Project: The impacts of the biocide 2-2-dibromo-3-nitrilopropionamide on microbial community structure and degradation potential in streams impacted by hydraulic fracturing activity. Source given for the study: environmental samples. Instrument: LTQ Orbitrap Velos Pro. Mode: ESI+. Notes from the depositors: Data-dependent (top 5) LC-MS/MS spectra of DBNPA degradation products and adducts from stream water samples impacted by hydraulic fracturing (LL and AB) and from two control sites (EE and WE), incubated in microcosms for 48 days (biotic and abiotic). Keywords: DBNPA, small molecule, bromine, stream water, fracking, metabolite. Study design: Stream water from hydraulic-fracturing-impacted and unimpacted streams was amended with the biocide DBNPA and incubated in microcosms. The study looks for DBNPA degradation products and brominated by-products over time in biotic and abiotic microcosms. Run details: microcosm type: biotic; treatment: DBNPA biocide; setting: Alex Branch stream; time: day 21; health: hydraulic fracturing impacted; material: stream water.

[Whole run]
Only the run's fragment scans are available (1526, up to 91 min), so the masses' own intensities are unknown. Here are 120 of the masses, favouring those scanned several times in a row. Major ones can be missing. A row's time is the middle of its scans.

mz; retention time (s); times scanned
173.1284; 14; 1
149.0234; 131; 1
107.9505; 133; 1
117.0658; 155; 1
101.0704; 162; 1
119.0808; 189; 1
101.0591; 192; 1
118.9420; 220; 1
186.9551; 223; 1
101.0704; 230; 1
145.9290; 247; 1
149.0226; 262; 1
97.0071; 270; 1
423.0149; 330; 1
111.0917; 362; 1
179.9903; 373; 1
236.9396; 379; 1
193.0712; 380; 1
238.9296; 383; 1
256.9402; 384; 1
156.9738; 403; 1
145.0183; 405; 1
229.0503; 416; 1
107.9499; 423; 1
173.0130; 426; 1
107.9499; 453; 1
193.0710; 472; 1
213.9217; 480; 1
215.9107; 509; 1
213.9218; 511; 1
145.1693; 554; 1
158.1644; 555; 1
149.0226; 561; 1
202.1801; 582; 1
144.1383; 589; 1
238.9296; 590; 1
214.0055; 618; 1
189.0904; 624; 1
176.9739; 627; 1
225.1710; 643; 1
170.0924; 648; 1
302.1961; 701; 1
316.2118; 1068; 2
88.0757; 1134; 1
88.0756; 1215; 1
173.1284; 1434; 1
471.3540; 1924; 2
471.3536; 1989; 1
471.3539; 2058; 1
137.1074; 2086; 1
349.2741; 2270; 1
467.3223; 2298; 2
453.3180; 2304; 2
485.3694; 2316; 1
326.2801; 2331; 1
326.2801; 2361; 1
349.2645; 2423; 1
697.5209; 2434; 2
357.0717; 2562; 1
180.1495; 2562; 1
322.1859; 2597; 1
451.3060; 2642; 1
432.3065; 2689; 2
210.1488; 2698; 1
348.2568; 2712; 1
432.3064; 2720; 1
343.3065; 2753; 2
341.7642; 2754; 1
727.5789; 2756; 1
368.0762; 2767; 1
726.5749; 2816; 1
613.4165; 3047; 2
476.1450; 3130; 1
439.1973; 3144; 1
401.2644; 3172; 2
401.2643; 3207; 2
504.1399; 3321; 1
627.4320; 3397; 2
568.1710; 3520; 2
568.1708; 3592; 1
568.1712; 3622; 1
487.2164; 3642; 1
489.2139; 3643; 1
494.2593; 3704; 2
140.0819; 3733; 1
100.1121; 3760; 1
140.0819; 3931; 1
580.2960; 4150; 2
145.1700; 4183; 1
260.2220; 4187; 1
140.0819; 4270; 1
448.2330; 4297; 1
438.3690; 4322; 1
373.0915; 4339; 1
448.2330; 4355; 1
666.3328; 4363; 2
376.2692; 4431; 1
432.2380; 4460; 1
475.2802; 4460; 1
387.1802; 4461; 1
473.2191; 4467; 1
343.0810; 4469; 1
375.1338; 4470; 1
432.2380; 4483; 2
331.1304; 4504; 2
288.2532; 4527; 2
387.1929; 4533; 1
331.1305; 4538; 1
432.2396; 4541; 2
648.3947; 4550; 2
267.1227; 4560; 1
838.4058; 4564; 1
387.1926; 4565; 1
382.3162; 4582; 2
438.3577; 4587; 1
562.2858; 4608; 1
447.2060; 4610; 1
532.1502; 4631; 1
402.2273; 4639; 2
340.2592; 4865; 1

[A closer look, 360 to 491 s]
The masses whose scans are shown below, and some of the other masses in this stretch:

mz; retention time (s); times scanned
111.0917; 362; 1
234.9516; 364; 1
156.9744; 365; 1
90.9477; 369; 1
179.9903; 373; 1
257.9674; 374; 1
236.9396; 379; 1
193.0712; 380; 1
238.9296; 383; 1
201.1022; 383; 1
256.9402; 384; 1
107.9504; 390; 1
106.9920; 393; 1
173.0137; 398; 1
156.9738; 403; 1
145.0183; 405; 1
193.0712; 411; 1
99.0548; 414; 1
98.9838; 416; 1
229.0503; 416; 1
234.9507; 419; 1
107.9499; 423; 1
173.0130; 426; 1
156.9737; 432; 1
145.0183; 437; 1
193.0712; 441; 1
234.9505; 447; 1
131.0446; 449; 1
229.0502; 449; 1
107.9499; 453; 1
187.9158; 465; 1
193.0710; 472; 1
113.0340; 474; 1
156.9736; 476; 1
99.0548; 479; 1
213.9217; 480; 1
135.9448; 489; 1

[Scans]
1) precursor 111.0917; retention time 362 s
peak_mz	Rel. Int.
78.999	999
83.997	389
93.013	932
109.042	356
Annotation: Best ion formula, uncertain: C6H11N2+. Much of the strong signal is not assigned to this ion.

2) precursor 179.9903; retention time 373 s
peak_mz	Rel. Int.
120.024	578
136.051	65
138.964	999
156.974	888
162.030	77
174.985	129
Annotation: Likely inorganic or metal-containing ion. (p = 0.80)

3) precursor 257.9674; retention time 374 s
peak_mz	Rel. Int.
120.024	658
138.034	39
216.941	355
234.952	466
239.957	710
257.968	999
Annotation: Likely inorganic or metal-containing ion. (p = 0.80)

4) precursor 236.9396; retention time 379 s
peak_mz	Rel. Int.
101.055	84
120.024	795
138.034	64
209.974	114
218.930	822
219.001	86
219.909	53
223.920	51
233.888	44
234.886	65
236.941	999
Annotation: Likely inorganic or metal-containing ion. (p = 0.80)

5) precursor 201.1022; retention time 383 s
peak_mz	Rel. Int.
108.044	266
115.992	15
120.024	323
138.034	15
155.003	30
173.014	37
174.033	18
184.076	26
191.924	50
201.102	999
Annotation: Best ion formula, uncertain: C12H13N2O+. This spectrum alone may not be enough to confirm it.

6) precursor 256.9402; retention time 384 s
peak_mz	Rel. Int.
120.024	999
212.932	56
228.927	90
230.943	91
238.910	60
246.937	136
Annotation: Likely inorganic or metal-containing ion. (p = 0.80)

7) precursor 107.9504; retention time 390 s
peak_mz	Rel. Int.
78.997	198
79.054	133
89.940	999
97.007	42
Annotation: Losses from the precursor: H2O to 89.940. Formula: undetermined. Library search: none.

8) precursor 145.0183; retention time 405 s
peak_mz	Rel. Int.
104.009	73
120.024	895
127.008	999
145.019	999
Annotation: Likely aluminium adduct ion: AlC3H6N2O3+. (p = 0.57)

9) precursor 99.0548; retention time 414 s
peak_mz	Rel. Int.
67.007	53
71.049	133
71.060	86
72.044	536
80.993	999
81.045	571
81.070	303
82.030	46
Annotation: Likely formula C4H6N2O ([M+H]+, ion C4H7N2O+).

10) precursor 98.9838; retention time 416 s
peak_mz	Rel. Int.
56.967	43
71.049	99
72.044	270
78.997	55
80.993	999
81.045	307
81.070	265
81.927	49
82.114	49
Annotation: Formula: undetermined. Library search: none.

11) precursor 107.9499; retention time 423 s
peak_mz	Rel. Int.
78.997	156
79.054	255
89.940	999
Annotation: Losses from the precursor: H2O to 89.940. Formula: undetermined. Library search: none.

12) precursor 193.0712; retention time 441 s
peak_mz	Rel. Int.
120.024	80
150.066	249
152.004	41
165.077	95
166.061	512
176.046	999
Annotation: Likely formula C8H8N4O2 ([M+H]+, ion C8H9N4O2+). (p = 0.77).
Peaks: 150.066: C7H8N3O+ | 165.077: C7H9N4O+ | 166.061: C7H8N3O2+ | 176.046: C8H6N3O2+

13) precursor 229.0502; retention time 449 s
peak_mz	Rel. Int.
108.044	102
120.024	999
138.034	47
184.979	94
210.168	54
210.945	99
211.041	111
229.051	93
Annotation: Losses from the precursor: H2O to 211.041. Formula: undetermined. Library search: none.

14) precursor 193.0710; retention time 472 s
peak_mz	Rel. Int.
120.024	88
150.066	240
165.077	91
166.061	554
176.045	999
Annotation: Likely formula C8H8N4O2 ([M+H]+, ion C8H9N4O2+). (p = 0.77).
Peaks: 150.066: C7H8N3O+ | 165.077: C7H9N4O+ | 166.061: C7H8N3O2+ | 176.045: C8H6N3O2+

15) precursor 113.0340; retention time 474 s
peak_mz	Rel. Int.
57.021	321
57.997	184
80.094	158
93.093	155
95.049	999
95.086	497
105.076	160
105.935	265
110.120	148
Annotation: Best ion formula, uncertain: C4H5N2O2+. Much of the strong signal is not assigned to this ion.

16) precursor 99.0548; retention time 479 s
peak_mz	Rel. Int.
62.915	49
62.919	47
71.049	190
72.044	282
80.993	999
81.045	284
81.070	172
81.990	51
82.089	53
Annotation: Likely formula C4H6N2O ([M+H]+, ion C4H7N2O+). Much of the strong signal is not assigned to this ion.

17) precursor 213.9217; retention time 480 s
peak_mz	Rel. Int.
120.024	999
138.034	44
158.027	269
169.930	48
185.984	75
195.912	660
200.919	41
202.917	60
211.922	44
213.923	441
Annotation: Likely metal adduct ion. (p = 0.71)

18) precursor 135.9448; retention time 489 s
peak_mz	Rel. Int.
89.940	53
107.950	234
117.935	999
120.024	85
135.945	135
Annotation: Likely inorganic or metal-containing ion. (p = 0.80)

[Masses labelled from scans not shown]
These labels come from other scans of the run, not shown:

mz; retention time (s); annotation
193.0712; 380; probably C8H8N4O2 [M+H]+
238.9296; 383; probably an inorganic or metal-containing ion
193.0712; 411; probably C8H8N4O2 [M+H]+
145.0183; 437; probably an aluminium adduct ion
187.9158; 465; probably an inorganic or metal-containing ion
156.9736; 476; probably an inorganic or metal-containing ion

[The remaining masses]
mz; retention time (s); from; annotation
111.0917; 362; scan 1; tentatively C6H11N2+ (the spectrum may be mixed)
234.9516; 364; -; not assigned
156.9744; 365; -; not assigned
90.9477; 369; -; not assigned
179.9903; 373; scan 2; probably an inorganic or metal-containing ion
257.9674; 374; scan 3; probably an inorganic or metal-containing ion
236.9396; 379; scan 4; probably an inorganic or metal-containing ion
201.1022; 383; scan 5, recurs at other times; tentatively C12H13N2O+ (perhaps background, or a peak's tail)
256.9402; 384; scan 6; probably an inorganic or metal-containing ion
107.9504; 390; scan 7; not assigned
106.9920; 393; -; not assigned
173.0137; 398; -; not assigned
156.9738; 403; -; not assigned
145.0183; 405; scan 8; probably an aluminium adduct ion
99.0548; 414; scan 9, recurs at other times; probably C4H6N2O [M+H]+ (perhaps background, or a peak's tail)
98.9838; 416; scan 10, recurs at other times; not assigned (perhaps background, or a peak's tail)
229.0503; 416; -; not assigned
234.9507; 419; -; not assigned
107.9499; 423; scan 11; not assigned
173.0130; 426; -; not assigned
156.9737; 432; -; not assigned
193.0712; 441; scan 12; probably C8H8N4O2 [M+H]+
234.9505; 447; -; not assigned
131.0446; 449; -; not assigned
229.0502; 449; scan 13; not assigned
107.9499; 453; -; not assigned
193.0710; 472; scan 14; probably C8H8N4O2 [M+H]+
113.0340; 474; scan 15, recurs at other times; tentatively C4H5N2O2+ (the spectrum may be mixed) (perhaps background, or a peak's tail)
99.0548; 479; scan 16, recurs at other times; probably C4H6N2O [M+H]+ (the spectrum may be mixed) (perhaps background, or a peak's tail)
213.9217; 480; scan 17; probably a metal adduct ion
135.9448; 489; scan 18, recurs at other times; probably an inorganic or metal-containing ion (perhaps background, or a peak's tail)